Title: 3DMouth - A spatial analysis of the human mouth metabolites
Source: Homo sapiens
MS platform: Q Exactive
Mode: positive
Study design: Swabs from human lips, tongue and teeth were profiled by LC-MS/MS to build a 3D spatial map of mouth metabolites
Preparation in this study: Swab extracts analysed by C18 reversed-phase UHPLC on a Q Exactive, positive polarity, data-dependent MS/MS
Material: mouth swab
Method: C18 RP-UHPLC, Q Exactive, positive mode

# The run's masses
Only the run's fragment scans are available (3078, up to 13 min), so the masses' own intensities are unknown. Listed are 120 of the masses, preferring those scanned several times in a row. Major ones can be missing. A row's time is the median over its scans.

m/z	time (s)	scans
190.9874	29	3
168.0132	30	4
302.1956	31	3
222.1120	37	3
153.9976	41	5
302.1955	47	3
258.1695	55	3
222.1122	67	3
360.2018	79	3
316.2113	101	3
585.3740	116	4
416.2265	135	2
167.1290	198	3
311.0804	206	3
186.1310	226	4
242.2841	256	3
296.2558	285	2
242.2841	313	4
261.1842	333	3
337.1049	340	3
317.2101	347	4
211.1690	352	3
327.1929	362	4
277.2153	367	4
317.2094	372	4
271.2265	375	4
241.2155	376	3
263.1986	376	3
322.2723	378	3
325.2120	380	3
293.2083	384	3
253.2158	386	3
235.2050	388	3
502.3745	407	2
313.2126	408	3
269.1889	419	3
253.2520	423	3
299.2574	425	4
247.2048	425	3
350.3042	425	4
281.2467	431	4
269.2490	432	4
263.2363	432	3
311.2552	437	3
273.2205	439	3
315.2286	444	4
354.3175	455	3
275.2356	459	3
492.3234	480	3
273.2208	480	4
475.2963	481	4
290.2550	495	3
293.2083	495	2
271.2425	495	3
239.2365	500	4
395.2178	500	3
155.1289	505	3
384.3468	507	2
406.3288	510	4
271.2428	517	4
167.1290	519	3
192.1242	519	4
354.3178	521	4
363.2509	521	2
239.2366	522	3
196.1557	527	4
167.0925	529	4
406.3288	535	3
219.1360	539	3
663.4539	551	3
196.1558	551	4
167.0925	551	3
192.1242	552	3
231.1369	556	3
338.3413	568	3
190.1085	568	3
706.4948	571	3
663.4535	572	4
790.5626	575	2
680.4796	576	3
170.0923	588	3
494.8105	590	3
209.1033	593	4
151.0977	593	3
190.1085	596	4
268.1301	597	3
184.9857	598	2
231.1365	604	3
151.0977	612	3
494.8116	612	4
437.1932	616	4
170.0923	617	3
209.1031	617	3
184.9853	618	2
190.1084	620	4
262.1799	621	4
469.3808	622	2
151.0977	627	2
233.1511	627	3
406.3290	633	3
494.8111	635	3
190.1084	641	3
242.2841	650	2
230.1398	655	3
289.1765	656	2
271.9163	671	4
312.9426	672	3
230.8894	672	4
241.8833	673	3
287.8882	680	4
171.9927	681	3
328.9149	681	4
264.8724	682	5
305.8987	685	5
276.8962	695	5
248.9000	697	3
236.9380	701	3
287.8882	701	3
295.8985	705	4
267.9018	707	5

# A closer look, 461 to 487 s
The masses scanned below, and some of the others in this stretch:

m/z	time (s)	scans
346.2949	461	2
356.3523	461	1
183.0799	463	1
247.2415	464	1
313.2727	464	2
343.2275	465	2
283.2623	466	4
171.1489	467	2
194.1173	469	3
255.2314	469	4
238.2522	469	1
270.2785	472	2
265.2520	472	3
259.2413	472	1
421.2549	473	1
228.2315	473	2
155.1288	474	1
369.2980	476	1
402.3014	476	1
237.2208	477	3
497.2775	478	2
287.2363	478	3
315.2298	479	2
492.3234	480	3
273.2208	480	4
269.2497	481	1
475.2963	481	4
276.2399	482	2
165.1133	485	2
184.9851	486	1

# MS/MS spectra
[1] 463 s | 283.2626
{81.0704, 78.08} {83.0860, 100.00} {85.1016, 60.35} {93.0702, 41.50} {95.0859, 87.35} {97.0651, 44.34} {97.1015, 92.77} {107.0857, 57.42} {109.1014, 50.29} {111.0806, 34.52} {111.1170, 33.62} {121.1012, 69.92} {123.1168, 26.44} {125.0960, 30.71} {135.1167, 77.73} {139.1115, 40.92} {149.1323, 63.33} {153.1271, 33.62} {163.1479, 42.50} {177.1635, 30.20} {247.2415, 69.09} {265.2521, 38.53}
Ion formula C18H35O2+; adduct and structure open. Likely class: Fatty Acyls.
Fragment ions: 81.0704 = C6H9+; 83.0860 = C6H11+; 85.1016 = C6H13+; 93.0702 = C7H9+; 95.0859 = C7H11+; 97.0651 = C6H9O+; 97.1015 = C7H13+; 107.0857 = C8H11+; 109.1014 = C8H13+; 111.0806 = C7H11O+; 111.1170 = C8H15+; 121.1012 = C9H13+; 123.1168 = C9H15+; 125.0960 = C8H13O+; 135.1167 = C10H15+; 139.1115 = C9H15O+; 149.1323 = C11H17+; 153.1271 = C10H17O+

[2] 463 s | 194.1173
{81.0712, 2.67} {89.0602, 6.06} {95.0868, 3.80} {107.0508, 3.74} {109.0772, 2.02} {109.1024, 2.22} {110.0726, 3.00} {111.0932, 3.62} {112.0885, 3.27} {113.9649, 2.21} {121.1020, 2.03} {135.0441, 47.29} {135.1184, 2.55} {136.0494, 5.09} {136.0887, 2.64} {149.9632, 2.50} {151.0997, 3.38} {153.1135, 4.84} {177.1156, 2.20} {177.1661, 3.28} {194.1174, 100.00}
Ion formula C11H16NO2+; adduct and structure open.
Fragment ions: 81.0712 = C6H9+; 95.0868 = C7H11+ (loss of C4H5NO2); 109.1024 = C8H13+ (loss of C3H3NO2); 121.1020 = C9H13+ (loss of C2H3NO2); 135.0441 = C8H7O2+ (loss of C3H9N); 135.1184 = C10H15+ (loss of CHNO2); 194.1174 = C11H16NO2+ precursor

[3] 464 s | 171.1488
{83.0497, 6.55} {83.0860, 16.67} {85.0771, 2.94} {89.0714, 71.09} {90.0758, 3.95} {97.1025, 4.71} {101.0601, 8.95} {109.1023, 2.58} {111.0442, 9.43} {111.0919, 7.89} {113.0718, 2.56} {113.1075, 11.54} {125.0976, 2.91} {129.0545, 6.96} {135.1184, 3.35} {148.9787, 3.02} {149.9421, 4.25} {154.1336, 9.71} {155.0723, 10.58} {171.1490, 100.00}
Likely formula C9H18N2O ([M+H]+, ion C9H19N2O+).
Fragment ions: 83.0497 = C5H7O+ (loss of C4H12N2); 83.0860 = C6H11+ (loss of C3H8N2O); 85.0771 = C4H9N2+ (loss of C5H10O); 89.0714 = C3H9N2O+ (loss of C6H10); 97.1025 = C7H13+ (loss of C2H6N2O); 111.0919 = C6H11N2+ (loss of C3H8O); 113.1075 = C6H13N2+ (loss of C3H6O); 125.0976 = C8H13O+ (loss of CH6N2); 171.1490 = C9H19N2O+ precursor

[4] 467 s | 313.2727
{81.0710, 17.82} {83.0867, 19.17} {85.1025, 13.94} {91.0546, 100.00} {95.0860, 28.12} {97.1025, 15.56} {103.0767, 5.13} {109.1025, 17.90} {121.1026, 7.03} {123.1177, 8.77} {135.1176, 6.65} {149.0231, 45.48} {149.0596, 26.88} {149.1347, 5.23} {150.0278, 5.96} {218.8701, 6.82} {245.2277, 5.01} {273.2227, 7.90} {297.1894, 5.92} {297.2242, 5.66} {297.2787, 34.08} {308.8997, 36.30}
Fragments with one fitting formula: 123.1177 C9H15+, 109.1025 C8H13+, 103.0767 C5H11O2+, 95.0860 C7H11+, 91.0546 C7H7+, 83.0867 C6H11+, 81.0710 C6H9+. Commonly read as 91.0546 (benzyl or tropylium), though other structures fit.

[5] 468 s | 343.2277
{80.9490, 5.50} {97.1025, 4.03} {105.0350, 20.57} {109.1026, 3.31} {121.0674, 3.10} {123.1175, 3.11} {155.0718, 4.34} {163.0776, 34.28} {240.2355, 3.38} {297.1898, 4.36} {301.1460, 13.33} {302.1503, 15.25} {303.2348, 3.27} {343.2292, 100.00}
Ion formula probably C22H31O3+. This spectrum alone may not be enough to confirm it.

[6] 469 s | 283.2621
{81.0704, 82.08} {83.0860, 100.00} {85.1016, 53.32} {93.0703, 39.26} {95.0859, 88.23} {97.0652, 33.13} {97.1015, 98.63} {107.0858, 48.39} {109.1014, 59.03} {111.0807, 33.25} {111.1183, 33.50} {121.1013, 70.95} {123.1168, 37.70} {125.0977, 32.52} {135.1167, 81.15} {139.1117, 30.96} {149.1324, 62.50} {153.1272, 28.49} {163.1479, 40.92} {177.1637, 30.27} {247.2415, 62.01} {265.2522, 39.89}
Likely formula C18H34O2 ([M+H]+, ion C18H35O2+). Likely class: Fatty Acyls.
Fragment ions: 81.0704 = C6H9+; 83.0860 = C6H11+; 85.1016 = C6H13+; 93.0703 = C7H9+; 95.0859 = C7H11+; 97.0652 = C6H9O+; 97.1015 = C7H13+; 107.0858 = C8H11+; 109.1014 = C8H13+; 111.0807 = C7H11O+; 121.1013 = C9H13+; 123.1168 = C9H15+; 135.1167 = C10H15+; 139.1117 = C9H15O+; 149.1324 = C11H17+; 153.1272 = C10H17O+

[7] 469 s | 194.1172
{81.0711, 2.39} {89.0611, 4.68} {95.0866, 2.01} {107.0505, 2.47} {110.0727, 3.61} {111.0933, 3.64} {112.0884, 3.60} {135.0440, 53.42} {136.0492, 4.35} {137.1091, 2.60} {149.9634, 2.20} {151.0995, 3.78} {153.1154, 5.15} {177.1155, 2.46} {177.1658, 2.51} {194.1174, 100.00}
Ion formula C11H16NO2+; adduct and structure open.
Fragment ions: 81.0711 = C6H9+; 107.0505 = C7H7O+ (loss of C4H9NO); 135.0440 = C8H7O2+ (loss of C3H9N); 194.1174 = C11H16NO2+ precursor

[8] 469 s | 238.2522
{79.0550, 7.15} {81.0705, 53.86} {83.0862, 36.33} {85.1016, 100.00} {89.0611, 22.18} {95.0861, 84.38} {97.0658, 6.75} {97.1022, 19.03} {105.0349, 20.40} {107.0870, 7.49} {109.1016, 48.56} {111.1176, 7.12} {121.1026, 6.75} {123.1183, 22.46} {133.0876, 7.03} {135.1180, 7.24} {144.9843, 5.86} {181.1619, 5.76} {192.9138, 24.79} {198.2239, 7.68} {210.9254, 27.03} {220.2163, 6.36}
Ion formula C16H32N+; adduct and structure open.
Ranked candidates for C16H33NO [M+H-H2O]+: Palmitamide, CCCCCCCCCCCCCCCC(N)=O 19%; something else 81%
Fragment ions: 79.0550 = C6H7+; 81.0705 = C6H9+; 83.0862 = C6H11+; 85.1016 = C6H13+; 95.0861 = C7H11+; 97.1022 = C7H13+; 109.1016 = C8H13+; 111.1176 = C8H15+; 121.1026 = C9H13+; 123.1183 = C9H15+

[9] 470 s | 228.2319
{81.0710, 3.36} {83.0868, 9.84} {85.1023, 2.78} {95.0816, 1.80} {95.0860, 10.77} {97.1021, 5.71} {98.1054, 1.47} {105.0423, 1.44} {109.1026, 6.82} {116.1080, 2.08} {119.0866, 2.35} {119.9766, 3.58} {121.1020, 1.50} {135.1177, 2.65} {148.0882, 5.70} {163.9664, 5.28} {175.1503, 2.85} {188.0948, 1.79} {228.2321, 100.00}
Ion formula C14H30NO+; adduct and structure open.
Fragment ions: 81.0710 = C6H9+; 83.0868 = C6H11+; 85.1023 = C6H13+; 95.0860 = C7H11+; 97.1021 = C7H13+; 109.1026 = C8H13+; 116.1080 = C6H14NO+; 121.1020 = C9H13+; 228.2321 = C14H30NO+ precursor

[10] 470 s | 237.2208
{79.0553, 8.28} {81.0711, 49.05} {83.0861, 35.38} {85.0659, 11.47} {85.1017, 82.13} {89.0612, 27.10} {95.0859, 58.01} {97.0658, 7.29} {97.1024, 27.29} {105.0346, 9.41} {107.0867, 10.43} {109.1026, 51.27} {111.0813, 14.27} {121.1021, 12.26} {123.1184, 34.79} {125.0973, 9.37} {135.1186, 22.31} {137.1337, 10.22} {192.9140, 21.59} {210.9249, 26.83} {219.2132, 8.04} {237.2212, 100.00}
Ion formula C16H29O+; adduct and structure open.
Fragment ions: 79.0553 = C6H7+; 81.0711 = C6H9+; 83.0861 = C6H11+; 85.0659 = C5H9O+; 85.1017 = C6H13+; 95.0859 = C7H11+; 97.0658 = C6H9O+; 97.1024 = C7H13+; 107.0867 = C8H11+; 109.1026 = C8H13+; 111.0813 = C7H11O+; 121.1021 = C9H13+; 125.0973 = C8H13O+; 137.1337 = C10H17+; 237.2212 = C16H29O+ precursor

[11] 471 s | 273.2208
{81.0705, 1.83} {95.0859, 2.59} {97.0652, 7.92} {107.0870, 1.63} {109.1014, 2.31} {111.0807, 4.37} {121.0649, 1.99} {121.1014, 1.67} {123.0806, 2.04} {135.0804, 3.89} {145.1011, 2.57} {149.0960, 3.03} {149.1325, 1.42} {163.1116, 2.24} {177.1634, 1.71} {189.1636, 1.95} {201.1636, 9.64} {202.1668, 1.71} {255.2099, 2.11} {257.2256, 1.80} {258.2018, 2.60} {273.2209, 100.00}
Likely formula C19H28O ([M+H]+, ion C19H29O+).
Fragment ions: 81.0705 = C6H9+; 95.0859 = C7H11+; 97.0652 = C6H9O+; 107.0870 = C8H11+; 109.1014 = C8H13+; 111.0807 = C7H11O+; 121.0649 = C8H9O+; 121.1014 = C9H13+; 123.0806 = C8H11O+; 135.0804 = C9H11O+; 145.1011 = C11H13+; 149.0960 = C10H13O+; 149.1325 = C11H17+; 163.1116 = C11H15O+; 189.1636 = C14H21+ (loss of C5H8O); 201.1636 = C15H21+ (loss of C4H8O); 273.2209 = C19H29O+ precursor

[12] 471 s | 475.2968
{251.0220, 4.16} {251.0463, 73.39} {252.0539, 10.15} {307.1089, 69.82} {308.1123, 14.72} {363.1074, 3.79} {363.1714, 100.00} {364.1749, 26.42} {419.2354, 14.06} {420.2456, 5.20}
Ion formula probably C28H44O4P+. This ion alone may not settle the call.

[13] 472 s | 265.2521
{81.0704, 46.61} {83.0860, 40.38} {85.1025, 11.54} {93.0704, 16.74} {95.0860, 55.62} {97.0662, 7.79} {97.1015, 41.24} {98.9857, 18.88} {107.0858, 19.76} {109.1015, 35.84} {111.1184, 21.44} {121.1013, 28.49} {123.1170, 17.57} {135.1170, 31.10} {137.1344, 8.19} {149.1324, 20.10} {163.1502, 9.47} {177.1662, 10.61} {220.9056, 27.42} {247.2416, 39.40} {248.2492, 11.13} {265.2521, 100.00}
Ion formula C18H33O+; adduct and structure open. Likely class: Fatty Acyls.
Fragment ions: 81.0704 = C6H9+; 83.0860 = C6H11+; 85.1025 = C6H13+; 93.0704 = C7H9+; 95.0860 = C7H11+; 97.0662 = C6H9O+; 97.1015 = C7H13+; 107.0858 = C8H11+; 109.1015 = C8H13+; 121.1013 = C9H13+; 123.1170 = C9H15+; 135.1170 = C10H15+; 149.1324 = C11H17+; 265.2521 = C18H33O+ precursor

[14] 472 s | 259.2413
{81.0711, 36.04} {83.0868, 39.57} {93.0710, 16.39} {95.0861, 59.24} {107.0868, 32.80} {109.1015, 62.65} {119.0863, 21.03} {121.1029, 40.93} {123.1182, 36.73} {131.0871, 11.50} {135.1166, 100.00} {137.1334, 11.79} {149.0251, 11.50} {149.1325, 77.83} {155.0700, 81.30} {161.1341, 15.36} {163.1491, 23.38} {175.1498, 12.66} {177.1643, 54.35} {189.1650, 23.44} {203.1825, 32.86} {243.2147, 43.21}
Fragments with one fitting formula: 163.1491 C12H19+, 149.1325 C11H17+, 137.1334 C10H17+, 135.1166 C10H15+, 123.1182 C9H15+, 119.0863 C9H11+, 109.1015 C8H13+, 95.0861 C7H11+, 93.0710 C7H9+, 81.0711 C6H9+.

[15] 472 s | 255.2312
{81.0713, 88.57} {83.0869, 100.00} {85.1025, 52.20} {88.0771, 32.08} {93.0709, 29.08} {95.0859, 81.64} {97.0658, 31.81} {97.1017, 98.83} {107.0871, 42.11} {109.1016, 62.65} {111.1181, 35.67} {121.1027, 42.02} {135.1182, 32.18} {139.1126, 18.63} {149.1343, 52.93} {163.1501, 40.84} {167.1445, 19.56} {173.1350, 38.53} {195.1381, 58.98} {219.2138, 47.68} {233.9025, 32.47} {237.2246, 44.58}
Ion formula C16H31O2+; adduct and structure open. This ion alone may not settle the call.
Fragment ions: 83.0869 = C6H11+; 85.1025 = C6H13+; 93.0709 = C7H9+; 95.0859 = C7H11+; 97.0658 = C6H9O+; 97.1017 = C7H13+; 109.1016 = C8H13+; 111.1181 = C8H15+; 121.1027 = C9H13+; 135.1182 = C10H15+; 139.1126 = C9H15O+; 167.1445 = C11H19O+ (loss of C5H12O)

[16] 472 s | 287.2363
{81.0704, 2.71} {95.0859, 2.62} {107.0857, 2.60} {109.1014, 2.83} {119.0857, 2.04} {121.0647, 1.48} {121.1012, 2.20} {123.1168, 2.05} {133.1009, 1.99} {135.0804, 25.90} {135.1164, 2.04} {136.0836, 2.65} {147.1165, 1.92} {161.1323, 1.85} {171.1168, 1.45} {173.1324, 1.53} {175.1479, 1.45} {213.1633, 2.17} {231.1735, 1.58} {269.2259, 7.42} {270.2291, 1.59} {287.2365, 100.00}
Ion formula C20H31O+; adduct and structure open.
Fragment ions: 81.0704 = C6H9+; 95.0859 = C7H11+; 107.0857 = C8H11+; 109.1014 = C8H13+; 119.0857 = C9H11+; 121.0647 = C8H9O+; 121.1012 = C9H13+; 123.1168 = C9H15+; 133.1009 = C10H13+; 135.0804 = C9H11O+; 147.1165 = C11H15+; 161.1323 = C12H17+; 171.1168 = C13H15+; 173.1324 = C13H17+; 287.2365 = C20H31O+ precursor

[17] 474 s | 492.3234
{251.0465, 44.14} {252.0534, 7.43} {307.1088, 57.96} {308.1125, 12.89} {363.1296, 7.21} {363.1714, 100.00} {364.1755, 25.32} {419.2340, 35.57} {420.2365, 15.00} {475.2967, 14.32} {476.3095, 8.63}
Ion formula probably C28H47NO4P+. This ion alone may not settle the call.

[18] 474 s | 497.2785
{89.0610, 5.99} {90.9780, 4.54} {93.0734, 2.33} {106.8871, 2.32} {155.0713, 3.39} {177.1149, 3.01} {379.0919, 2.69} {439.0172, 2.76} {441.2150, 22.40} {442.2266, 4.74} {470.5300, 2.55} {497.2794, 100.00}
Ion formula C28H43NaO4P+; adduct and structure open. This ion alone may not settle the call.

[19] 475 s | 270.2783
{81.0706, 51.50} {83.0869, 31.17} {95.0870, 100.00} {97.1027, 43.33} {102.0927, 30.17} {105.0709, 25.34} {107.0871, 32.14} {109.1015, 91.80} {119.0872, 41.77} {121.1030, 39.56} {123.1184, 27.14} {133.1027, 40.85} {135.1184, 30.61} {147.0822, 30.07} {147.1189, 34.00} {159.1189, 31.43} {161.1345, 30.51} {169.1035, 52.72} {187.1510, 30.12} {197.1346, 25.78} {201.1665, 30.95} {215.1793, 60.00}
No confident match or formula.

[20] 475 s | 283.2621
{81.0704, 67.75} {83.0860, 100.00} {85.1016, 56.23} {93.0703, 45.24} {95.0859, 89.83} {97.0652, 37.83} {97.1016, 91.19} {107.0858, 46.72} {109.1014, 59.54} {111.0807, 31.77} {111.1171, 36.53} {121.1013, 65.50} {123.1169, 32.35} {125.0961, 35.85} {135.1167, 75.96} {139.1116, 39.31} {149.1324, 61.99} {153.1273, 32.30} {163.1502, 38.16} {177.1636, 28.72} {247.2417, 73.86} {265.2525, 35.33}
Ion formula C18H35O2+; adduct and structure open.
Fragment ions: 81.0704 = C6H9+; 83.0860 = C6H11+; 85.1016 = C6H13+; 93.0703 = C7H9+; 95.0859 = C7H11+; 97.0652 = C6H9O+; 97.1016 = C7H13+; 107.0858 = C8H11+; 109.1014 = C8H13+; 111.0807 = C7H11O+; 111.1171 = C8H15+; 121.1013 = C9H13+; 123.1169 = C9H15+; 125.0961 = C8H13O+; 135.1167 = C10H15+; 139.1116 = C9H15O+; 149.1324 = C11H17+; 153.1273 = C10H17O+; 265.2525 = C18H33O+ (loss of H2O)

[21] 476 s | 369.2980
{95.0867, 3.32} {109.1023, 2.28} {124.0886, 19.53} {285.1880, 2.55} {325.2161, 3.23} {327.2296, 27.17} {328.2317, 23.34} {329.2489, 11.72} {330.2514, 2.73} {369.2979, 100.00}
Fragments with one fitting formula: 109.1023 C8H13+, 95.0867 C7H11+.

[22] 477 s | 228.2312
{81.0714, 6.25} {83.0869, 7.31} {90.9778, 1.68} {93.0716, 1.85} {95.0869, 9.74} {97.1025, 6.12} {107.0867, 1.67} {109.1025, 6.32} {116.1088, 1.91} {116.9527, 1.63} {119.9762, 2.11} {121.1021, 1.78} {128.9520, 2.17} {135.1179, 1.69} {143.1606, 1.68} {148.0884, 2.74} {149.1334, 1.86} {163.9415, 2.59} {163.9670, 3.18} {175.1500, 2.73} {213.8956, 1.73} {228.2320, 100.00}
Ion formula C14H30NO+; adduct and structure open. A better scan would help confirm this.

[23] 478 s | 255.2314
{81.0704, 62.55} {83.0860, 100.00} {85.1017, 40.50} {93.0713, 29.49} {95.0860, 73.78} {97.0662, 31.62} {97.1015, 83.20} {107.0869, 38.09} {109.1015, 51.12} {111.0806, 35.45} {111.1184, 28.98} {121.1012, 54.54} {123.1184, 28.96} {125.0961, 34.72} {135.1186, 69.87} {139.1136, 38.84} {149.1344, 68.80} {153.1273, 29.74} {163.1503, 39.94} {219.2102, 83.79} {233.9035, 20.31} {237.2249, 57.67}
Ion formula C16H31O2+; adduct and structure open. Likely class: Fatty Acyls.
Fragment ions: 81.0704 = C6H9+; 83.0860 = C6H11+; 85.1017 = C6H13+; 95.0860 = C7H11+; 97.1015 = C7H13+; 107.0869 = C8H11+; 109.1015 = C8H13+; 111.0806 = C7H11O+; 121.1012 = C9H13+; 125.0961 = C8H13O+; 153.1273 = C10H17O+

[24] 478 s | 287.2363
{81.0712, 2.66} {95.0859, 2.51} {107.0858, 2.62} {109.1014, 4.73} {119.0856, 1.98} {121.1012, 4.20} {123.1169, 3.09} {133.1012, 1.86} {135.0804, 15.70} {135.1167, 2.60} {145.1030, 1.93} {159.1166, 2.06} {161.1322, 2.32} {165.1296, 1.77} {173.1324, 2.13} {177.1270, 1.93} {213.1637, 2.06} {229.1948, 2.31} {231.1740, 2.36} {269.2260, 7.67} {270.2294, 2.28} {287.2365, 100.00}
Ion formula C20H31O+; adduct and structure open.
Fragment ions: 81.0712 = C6H9+; 95.0859 = C7H11+; 107.0858 = C8H11+; 109.1014 = C8H13+; 119.0856 = C9H11+; 121.1012 = C9H13+; 123.1169 = C9H15+; 133.1012 = C10H13+; 135.0804 = C9H11O+; 135.1167 = C10H15+; 159.1166 = C12H15+; 161.1322 = C12H17+; 173.1324 = C13H17+; 213.1637 = C16H21+ (loss of C4H10O); 229.1948 = C17H25+ (loss of C3H6O); 287.2365 = C20H31O+ precursor

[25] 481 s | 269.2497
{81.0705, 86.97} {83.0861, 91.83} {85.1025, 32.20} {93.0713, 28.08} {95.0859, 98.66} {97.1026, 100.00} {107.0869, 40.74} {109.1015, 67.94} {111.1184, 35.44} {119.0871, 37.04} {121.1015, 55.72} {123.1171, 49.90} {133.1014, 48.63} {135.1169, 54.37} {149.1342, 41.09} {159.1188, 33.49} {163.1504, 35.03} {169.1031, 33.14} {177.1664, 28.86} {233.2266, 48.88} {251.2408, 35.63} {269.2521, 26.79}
Mass differences fit H2O to 251.2408. Fragments with one fitting formula: 123.1171 C9H15+, 109.1015 C8H13+, 95.0859 C7H11+, 83.0861 C6H11+, 81.0705 C6H9+.

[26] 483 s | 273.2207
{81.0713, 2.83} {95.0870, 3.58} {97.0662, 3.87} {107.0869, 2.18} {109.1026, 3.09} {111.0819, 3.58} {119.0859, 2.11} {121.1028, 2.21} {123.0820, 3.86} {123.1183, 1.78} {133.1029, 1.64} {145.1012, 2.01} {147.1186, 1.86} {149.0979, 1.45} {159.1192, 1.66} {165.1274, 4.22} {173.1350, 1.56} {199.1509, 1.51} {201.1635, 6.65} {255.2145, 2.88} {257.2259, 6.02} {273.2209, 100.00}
Ion formula probably C19H29O+. This ion alone may not settle the call.

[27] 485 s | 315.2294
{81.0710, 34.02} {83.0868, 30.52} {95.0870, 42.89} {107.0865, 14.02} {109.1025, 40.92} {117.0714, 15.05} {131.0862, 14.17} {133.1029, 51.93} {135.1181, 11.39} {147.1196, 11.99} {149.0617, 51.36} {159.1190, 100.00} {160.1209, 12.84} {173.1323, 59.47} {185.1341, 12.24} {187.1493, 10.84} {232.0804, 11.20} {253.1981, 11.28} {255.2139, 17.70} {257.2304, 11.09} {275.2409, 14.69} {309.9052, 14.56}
Fragments with one fitting formula: 135.1181 C10H15+, 109.1025 C8H13+, 107.0865 C8H11+, 83.0868 C6H11+, 81.0710 C6H9+.

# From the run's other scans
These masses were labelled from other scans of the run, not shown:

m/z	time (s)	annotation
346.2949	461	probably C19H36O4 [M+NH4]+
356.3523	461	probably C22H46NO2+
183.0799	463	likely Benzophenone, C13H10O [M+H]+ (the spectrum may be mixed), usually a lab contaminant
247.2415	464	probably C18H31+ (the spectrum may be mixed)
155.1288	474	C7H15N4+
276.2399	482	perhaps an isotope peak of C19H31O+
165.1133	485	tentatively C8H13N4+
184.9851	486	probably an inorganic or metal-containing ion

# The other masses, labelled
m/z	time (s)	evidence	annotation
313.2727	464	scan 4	unknown
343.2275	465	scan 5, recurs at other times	tentatively C22H31O3+ (perhaps background, or a peak's tail)
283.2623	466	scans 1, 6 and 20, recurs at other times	probably C18H34O2 [M+H]+ (perhaps background, or a peak's tail)
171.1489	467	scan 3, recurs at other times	probably C9H18N2O [M+H]+ (perhaps background, or a peak's tail)
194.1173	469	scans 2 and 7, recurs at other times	C11H16NO2+ (perhaps background, or a peak's tail)
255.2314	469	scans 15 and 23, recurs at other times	probably C16H31O2+ (perhaps background, or a peak's tail)
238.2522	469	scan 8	C16H32N+
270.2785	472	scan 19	unknown
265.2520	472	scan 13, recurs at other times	C18H33O+ (perhaps background, or a peak's tail)
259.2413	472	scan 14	unknown
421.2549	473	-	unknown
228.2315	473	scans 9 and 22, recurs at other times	C14H30NO+ (perhaps background, or a peak's tail)
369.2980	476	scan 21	unknown
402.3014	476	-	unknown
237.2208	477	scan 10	C16H29O+
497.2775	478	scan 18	probably C28H43NaO4P+
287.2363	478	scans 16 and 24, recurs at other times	C20H31O+ (perhaps background, or a peak's tail)
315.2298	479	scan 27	unknown
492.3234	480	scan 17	tentatively C28H47NO4P+
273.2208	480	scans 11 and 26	probably C19H28O [M+H]+
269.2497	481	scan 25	unknown
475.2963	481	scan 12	tentatively C28H44O4P+